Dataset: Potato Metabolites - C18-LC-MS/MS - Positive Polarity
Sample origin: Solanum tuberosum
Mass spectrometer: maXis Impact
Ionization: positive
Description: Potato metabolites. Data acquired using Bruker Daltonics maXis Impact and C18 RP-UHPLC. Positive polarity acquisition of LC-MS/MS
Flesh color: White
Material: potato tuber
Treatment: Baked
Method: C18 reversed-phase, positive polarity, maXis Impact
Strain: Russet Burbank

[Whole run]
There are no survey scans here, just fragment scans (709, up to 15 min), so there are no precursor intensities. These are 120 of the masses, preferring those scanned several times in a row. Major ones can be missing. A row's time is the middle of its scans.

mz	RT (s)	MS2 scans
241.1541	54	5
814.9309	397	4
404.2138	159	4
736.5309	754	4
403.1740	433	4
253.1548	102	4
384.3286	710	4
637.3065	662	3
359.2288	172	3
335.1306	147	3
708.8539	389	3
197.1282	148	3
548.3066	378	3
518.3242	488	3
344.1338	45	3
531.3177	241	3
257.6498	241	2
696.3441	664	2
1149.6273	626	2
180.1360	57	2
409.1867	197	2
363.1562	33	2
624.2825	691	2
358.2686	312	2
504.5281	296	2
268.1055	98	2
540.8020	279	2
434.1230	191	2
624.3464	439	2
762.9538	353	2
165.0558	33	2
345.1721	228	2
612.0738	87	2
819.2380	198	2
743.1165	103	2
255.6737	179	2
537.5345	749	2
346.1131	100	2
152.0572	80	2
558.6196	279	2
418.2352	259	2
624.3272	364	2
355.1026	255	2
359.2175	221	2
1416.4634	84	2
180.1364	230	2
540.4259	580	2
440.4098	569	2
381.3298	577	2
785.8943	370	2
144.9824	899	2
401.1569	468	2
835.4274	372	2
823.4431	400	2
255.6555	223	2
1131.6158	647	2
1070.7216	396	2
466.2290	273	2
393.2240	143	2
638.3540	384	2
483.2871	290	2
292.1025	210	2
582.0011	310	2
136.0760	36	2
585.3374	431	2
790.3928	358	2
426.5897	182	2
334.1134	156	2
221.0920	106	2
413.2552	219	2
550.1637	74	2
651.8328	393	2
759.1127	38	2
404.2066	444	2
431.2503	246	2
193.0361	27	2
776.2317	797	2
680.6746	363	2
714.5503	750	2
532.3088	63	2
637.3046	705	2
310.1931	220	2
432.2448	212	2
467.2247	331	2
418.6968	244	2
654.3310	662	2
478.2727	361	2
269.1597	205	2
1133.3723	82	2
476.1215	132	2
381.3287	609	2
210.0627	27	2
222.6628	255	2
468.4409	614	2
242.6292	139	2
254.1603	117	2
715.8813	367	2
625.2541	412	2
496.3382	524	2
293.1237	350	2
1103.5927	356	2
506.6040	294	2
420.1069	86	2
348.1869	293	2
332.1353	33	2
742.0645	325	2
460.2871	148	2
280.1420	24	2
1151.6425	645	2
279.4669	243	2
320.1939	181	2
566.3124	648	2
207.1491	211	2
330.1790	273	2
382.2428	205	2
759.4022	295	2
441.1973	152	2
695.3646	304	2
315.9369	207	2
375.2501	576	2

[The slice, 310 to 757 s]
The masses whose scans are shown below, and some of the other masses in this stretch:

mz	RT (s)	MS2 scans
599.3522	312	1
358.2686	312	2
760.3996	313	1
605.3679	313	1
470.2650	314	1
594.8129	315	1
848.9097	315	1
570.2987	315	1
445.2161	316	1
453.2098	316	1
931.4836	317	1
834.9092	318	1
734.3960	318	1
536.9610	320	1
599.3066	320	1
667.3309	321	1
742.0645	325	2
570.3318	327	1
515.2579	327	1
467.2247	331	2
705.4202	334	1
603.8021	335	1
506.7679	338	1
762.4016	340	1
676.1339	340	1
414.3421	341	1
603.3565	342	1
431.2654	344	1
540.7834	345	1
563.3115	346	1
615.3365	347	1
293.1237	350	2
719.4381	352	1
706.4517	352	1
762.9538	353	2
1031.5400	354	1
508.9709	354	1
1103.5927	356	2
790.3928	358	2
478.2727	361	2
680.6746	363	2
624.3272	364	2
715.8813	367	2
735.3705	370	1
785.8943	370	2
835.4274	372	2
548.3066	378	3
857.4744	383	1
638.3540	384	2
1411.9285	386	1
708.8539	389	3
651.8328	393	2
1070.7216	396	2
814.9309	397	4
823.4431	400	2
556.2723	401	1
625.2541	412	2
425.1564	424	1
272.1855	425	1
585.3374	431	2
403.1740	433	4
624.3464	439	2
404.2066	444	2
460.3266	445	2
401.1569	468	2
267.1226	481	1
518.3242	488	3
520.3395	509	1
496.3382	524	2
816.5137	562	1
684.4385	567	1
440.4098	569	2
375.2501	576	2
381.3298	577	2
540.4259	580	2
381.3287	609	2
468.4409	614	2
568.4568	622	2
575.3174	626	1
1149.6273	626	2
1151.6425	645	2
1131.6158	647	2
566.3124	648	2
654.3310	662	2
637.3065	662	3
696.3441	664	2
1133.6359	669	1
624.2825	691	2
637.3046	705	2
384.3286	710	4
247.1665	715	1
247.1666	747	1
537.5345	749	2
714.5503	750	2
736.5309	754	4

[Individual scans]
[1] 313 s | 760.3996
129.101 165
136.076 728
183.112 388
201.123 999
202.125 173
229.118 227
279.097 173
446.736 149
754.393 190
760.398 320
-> Formula: undetermined. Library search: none.

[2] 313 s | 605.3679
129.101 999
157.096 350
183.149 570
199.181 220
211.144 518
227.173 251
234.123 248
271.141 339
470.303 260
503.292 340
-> Formula: undetermined. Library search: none.

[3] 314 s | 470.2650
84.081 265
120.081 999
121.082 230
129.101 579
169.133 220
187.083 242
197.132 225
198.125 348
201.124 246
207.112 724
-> By mass alone: 84.081 C5H10N+. Often a marker: 84.081 (lysine or pipecolate immonium); isomers are possible. Formula: undetermined. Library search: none.

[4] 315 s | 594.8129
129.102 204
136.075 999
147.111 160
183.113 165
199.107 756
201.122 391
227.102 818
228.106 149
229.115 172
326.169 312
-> Formula: undetermined. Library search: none.

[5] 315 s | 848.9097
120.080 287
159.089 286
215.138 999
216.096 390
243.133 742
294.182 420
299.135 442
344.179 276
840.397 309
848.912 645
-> Formula: undetermined. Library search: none.

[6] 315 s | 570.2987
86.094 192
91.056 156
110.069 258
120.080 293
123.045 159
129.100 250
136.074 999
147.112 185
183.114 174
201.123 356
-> By mass alone: 147.112 C6H15N2O2+. Formula: undetermined. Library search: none.

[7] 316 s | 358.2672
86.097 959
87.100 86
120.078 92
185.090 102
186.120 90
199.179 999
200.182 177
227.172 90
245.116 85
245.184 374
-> Ion formula probably C18H36N3O4+. A better scan would help confirm this. (p = 0.69).
Peak assignments: 86.097: C5H12N+; 245.184: C12H25N2O3+ (C6H11NO lost)
Chance of each structure for C18H35N3O4 [M+H]+: Leu-leu-leu, CC(C)CC(N)C(=O)NC(CC(C)C)C(=O)NC(CC(C)C)C(=O)O (12%); Ile-Ile-Ile, CCC(C)C(N)C(=O)NC(C(=O)NC(C(=O)O)C(C)CC)C(C)CC (9%); Leu-Leu-Ile, CCC(C)C(NC(=O)C(CC(C)C)NC(=O)C(N)CC(C)C)C(=O)O (4%); Ile-Leu-Leu, CCC(C)C(N)C(=O)NC(CC(C)C)C(=O)NC(CC(C)C)C(=O)O (3%); Ile-Leu-Ile, CCC(C)C(N)C(=O)NC(CC(C)C)C(=O)NC(C(=O)O)C(C)CC (3%); none of these (69%)

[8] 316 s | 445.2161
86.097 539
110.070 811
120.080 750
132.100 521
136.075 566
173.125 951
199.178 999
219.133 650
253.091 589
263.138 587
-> By mass alone: 86.097 C5H12N+. Often a marker: 86.097 (leucine or isoleucine immonium); isomers are possible. Formula: undetermined. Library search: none.

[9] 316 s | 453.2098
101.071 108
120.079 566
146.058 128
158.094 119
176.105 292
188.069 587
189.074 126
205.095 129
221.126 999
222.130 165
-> [M+H]+ of C24H28N4O5; probably CC(O)C(N)C(=O)NC(Cc1ccccc1)C(=O)NC(Cc1c[nH]c2ccccc12)C(=O)O or a near isomer. (p = 0.73).
Peak assignments: 101.071: C4H9N2O+

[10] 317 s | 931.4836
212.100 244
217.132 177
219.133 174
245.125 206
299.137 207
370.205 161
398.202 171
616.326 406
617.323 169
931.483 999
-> Formula: undetermined. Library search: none.

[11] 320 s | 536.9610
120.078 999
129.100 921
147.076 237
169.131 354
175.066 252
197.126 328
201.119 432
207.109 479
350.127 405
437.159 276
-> By mass alone: 147.076 C5H11N2O3+. Formula: undetermined. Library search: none.

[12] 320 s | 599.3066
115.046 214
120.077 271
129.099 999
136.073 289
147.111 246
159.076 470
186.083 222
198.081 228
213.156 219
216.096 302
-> By mass alone: 159.076 C6H11N2O3+. Formula: undetermined. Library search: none.

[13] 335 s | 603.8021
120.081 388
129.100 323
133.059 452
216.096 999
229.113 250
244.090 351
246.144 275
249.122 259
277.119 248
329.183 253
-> Formula: undetermined. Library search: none.

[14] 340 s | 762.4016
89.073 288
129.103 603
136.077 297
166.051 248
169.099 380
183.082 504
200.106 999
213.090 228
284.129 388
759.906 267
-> Formula: undetermined. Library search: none.

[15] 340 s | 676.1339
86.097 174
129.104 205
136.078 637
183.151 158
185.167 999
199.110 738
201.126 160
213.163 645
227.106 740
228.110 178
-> By mass alone: 86.097 C5H12N+. Often a marker: 86.097 (leucine or isoleucine immonium); isomers are possible. Formula: undetermined. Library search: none.

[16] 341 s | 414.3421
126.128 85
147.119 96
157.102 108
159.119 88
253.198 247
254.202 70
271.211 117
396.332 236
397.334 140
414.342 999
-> Precursor loses H2O to 396.332. By mass alone: 126.128 C8H16N+. Formula: undetermined. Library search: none.

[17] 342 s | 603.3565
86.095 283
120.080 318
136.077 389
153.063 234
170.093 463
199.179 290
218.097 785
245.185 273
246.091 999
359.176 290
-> Formula: undetermined. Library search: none.

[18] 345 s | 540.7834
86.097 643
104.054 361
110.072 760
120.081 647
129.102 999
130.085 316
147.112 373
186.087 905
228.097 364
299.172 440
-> By mass alone: 147.112 C6H15N2O2+, 86.097 C5H12N+. Often a marker: 86.097 (leucine or isoleucine immonium); isomers are possible. Formula: undetermined. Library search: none.

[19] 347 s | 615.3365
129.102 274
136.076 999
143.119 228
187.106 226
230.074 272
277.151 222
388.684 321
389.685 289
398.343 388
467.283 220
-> By mass alone: 143.119 C7H15N2O+, 136.076 C8H10NO+. Often a marker: 136.076 (tyrosine immonium); isomers are possible. Formula: undetermined. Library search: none.

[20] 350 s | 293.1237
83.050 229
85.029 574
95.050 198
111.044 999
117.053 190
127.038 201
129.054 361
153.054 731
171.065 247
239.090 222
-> Ion formula C12H21O8+; adduct and structure open. (p = 1.00).
Peak assignments: 83.050: C5H7O+; 85.029: C4H5O2+; 111.044: C6H7O2+ (C6H14O6 lost); 117.053: C5H9O3+ (C7H12O5 lost); 127.038: C6H7O3+ (C6H14O5 lost); 129.054: C6H9O3+ (C6H12O5 lost); 153.054: C8H9O3+; 171.065: C8H11O4+ (C4H10O4 lost); 239.090: C12H15O5+ (3 H2O lost)

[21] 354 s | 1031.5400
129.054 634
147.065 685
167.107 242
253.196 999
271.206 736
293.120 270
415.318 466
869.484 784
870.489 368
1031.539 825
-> Ion formula C51H83O21+; adduct and structure open. (p = 1.00).
Peak assignments: 129.054: C6H9O3+; 147.065: C6H11O4+; 167.107: C10H15O2+; 253.196: C19H25+; 271.206: C19H27O+; 415.318: C27H43O3+; 869.484: C45H73O16+ (C6H10O5 lost); 1031.539: precursor

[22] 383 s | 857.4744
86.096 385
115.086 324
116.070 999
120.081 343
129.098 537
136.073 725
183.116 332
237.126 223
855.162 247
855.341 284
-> By mass alone: 116.070 C5H10NO2+, 115.086 C5H11N2O+, 86.096 C5H12N+. Often a marker: 86.096 (leucine or isoleucine immonium); isomers are possible. Formula: undetermined. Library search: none.

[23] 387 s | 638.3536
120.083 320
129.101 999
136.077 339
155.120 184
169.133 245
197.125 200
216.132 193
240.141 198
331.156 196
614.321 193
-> Ion formula probably C34H48N5O7+. This spectrum alone may not be enough to confirm it. (p = 0.53).
Peak assignments: 136.077: C8H10NO+; 169.133: C9H17N2O+; 197.125: C5H17N4O4+

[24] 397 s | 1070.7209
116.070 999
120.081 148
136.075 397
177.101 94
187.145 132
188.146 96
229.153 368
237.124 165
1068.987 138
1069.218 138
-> By mass alone: 116.070 C5H10NO2+. Formula: undetermined. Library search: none.

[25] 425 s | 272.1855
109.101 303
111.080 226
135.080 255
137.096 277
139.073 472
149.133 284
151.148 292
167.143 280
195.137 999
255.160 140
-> Ion C14H26NO4+, likely [M+NH4]+ of C14H22O4; structure open. (p = 0.95).
Peak assignments: 109.101: C8H13+ (C6H13NO4 lost); 111.080: C7H11O+ (C7H15NO3 lost); 135.080: C9H11O+; 137.096: C9H13O+ (C5H13NO3 lost); 149.133: C11H17+ (C3H9NO4 lost); 151.148: C11H19+ (C3H7NO4 lost); 167.143: C11H19O+ (C3H7NO3 lost); 195.137: C12H19O2+ (C2H7NO2 lost); 255.160: C14H23O4+ (NH3 lost)

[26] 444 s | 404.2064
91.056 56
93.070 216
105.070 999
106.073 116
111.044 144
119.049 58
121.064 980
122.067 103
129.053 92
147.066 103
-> Ion C22H30NO6+, likely [M+NH4]+ of C22H26O6; structure open. (p = 0.93).
Peak assignments: 93.070: C7H9+; 105.070: C8H9+; 111.044: C6H7O2+; 119.049: C8H7O+; 121.064: C8H9O+
Chance of each structure for C22H26O6 [M+NH4]+: Cc1ccc(C2OC3COC(c4ccc(C)cc4)OC3C(C(O)CO)O2)cc1 (47%); Cc1ccc(C2OCC(C(O)C(O)C3COC(c4ccc(C)cc4)O3)O2)cc1 (9%); Cc1ccccc1C1OC2COC(c3ccccc3C)OC2C(C(O)CO)O1 (4%); Cc1ccc(C2OCC(C3OC(c4ccc(C)cc4)OC3C(O)CO)O2)cc1 (3%); none of these (37%)

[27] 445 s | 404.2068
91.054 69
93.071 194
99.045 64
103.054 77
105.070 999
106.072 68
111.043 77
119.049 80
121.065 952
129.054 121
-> Ion C22H30NO6+, likely [M+NH4]+ of C22H26O6; structure open. (p = 0.93).
Peak assignments: 91.054: C7H7+; 103.054: C8H7+; 105.070: C8H9+; 111.043: C6H7O2+; 119.049: C8H7O+; 121.065: C8H9O+; 129.054: C6H9O3+
Chance of each structure for C22H26O6 [M+NH4]+: Cc1ccc(C2OC3COC(c4ccc(C)cc4)OC3C(C(O)CO)O2)cc1 (47%); Cc1ccc(C2OCC(C(O)C(O)C3COC(c4ccc(C)cc4)O3)O2)cc1 (9%); Cc1ccccc1C1OC2COC(c3ccccc3C)OC2C(C(O)CO)O1 (4%); Cc1ccc(C2OCC(C3OC(c4ccc(C)cc4)OC3C(O)CO)O2)cc1 (3%); none of these (37%)

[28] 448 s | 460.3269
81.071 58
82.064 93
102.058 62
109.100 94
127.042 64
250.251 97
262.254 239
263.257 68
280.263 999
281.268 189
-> Ion formula C24H46NO7+; adduct and structure open. (p = 0.94).
Peak assignments: 81.071: C6H9+; 109.100: C8H13+; 262.254: C18H32N+ (C6H14O7 lost); 280.263: C18H34NO+ (C6H12O6 lost)

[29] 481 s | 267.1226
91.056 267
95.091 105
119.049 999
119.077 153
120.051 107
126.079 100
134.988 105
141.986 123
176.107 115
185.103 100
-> Ion formula probably C14H19O5+. (p = 0.53).
Peak assignments: 119.049: C8H7O+ (C6H12O4 lost)

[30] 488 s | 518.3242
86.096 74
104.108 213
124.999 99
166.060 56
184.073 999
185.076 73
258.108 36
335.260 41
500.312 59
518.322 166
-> Level 3: LPC 18:3 | C26H48NO7P | [M+H]+.
Peak assignments: 86.096: C5H12N+; 104.108: C5H14NO+; 124.999: C2H6O4P+; 184.073: C5H15NO4P+; 335.260: C21H35O3+ (C5H14NO4P lost); 500.312: C26H47NO6P+ (H2O lost); 518.322: precursor

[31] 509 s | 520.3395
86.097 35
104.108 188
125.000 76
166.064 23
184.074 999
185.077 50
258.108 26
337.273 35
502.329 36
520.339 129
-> Fragments are those of a lysophosphatidylcholine. Mass fits LPC 18:2, C26H50NO7P, as [M+H]+.
Peak assignments: 104.108: C5H14NO+; 125.000: C2H6O4P+; 184.074: C5H15NO4P+; 520.339: precursor

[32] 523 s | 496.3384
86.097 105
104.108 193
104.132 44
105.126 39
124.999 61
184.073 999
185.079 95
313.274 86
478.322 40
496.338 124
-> Lipid: LPC 16:0 (C24H50NO7P, [M+H]+).
Peak assignments: 86.097: C5H12N+; 124.999: C2H6O4P+; 184.073: C5H15NO4P+; 313.274: C19H37O3+ (C5H14NO4P lost); 496.338: precursor

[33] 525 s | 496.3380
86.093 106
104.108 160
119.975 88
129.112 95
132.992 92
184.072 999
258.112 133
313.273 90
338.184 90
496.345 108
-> Lipid: LPC 16:0 (C24H50NO7P, [M+H]+).
Peak assignments: 104.108: C5H14NO+; 184.072: C5H15NO4P+; 313.273: C19H37O3+ (C5H14NO4P lost); 496.345: precursor

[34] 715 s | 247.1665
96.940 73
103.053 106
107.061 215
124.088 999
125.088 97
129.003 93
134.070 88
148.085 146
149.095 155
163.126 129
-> Ion formula C12H19N6+; adduct and structure open. (p = 0.96).
Peak assignments: 103.053: C8H7+ (C4H12N6 lost); 107.061: C6H7N2+ (C6H12N4 lost); 124.088: C6H10N3+ (C6H9N3 lost); 149.095: C8H11N3+•

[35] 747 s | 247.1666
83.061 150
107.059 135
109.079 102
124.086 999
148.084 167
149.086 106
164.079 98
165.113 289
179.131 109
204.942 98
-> Ion formula C12H19N6+; adduct and structure open. (p = 0.96).
Peak assignments: 83.061: C4H7N2+ (C8H12N4 lost); 124.086: C6H10N3+ (C6H9N3 lost); 165.113: C8H13N4+ (C4H6N2 lost)

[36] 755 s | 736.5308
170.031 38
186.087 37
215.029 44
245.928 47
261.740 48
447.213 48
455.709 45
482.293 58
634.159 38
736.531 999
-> Level 3: PC O-34:6 | C42H74NO7P | [M+H]+.

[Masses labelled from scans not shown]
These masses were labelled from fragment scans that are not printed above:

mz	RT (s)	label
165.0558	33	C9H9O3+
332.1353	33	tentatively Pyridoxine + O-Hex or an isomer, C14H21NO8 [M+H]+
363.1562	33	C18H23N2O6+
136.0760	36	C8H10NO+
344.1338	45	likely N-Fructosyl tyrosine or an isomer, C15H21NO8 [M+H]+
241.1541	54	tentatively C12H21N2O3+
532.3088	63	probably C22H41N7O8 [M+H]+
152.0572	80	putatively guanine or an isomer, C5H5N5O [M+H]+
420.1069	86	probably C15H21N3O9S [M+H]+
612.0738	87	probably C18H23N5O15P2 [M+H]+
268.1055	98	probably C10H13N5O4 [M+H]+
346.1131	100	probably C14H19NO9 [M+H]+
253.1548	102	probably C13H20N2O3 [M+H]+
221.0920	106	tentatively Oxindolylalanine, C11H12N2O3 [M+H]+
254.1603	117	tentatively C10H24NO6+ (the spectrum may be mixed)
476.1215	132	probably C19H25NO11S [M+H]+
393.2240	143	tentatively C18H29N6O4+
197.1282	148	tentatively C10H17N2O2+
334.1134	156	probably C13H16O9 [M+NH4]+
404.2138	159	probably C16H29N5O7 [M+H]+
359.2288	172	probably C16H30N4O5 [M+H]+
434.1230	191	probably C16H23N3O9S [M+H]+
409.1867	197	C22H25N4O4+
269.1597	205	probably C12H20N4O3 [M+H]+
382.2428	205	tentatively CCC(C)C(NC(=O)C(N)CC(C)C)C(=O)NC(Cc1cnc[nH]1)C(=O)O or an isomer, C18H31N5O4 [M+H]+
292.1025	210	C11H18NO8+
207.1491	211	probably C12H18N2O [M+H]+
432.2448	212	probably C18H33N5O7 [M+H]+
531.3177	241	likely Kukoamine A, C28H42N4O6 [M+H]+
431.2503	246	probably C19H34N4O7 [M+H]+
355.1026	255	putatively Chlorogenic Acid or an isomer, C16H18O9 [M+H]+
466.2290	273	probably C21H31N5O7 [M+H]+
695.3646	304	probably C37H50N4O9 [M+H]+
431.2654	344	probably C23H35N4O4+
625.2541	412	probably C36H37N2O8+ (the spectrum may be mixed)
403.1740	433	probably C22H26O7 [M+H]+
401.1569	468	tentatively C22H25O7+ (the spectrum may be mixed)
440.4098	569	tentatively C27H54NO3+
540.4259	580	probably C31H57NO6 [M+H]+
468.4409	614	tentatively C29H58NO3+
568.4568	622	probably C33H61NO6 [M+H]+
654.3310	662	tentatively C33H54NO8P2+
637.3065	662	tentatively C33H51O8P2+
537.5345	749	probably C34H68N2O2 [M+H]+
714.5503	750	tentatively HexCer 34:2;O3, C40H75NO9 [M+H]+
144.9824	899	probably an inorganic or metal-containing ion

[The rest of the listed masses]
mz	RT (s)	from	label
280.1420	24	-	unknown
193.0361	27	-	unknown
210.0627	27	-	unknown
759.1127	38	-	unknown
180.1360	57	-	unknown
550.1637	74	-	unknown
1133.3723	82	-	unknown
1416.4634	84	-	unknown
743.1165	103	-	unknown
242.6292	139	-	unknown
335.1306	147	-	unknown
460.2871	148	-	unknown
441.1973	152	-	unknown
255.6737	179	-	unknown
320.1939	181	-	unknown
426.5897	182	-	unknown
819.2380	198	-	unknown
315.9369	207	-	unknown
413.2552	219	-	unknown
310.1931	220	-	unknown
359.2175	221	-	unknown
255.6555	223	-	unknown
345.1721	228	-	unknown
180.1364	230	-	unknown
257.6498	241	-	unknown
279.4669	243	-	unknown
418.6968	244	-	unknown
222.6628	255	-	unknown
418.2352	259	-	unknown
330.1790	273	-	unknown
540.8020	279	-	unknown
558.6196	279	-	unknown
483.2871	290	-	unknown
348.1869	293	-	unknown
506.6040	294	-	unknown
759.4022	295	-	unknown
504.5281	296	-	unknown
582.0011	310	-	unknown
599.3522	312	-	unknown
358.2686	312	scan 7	tentatively C18H36N3O4+
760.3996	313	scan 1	unknown
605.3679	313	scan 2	unknown
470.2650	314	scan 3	unknown
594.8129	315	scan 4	unknown
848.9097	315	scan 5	unknown
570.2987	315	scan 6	unknown
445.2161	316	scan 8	unknown
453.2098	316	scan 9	likely CC(O)C(N)C(=O)NC(Cc1ccccc1)C(=O)NC(Cc1c[nH]c2ccccc12)C(=O)O or an isomer, C24H28N4O5 [M+H]+
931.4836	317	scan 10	unknown
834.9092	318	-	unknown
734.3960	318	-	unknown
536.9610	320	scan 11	unknown
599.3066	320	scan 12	unknown
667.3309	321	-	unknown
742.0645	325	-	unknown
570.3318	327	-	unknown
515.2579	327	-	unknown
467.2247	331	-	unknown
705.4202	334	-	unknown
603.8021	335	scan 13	unknown
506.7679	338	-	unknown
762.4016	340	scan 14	unknown
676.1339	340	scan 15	unknown
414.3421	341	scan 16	unknown
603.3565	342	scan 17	unknown
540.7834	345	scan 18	unknown
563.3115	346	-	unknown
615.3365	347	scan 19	unknown
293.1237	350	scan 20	C12H21O8+
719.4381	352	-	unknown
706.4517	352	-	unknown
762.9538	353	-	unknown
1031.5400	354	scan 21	C51H83O21+
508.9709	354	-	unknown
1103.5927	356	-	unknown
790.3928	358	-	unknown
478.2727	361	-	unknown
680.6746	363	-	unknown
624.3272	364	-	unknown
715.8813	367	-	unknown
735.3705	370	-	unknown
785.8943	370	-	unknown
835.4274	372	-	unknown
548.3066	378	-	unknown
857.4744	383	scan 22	unknown
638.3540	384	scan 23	tentatively C34H48N5O7+
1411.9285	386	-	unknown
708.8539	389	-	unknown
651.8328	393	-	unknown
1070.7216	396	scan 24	unknown
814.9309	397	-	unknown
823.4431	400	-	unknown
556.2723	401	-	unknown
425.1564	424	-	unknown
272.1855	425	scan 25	probably C14H22O4 [M+NH4]+
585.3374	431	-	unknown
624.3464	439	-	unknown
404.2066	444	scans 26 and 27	probably C22H26O6 [M+NH4]+
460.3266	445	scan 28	C24H46NO7+
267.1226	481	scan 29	tentatively C14H19O5+
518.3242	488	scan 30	LPC 18:3, C26H48NO7P [M+H]+
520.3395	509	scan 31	LPC 18:2, C26H50NO7P [M+H]+
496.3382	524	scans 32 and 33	LPC 16:0, C24H50NO7P [M+H]+
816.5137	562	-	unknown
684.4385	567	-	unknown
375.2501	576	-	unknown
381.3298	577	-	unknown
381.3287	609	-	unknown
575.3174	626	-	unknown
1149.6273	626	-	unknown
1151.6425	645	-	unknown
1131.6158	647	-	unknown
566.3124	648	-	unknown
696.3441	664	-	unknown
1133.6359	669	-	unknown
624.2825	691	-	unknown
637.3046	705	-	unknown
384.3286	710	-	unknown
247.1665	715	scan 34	C12H19N6+
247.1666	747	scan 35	C12H19N6+
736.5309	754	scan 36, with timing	PC O-34:6, C42H74NO7P [M+H]+, though it may just be [M+Na]+ of the molecule that gives 714.5503 (tentatively HexCer 34:2;O3)
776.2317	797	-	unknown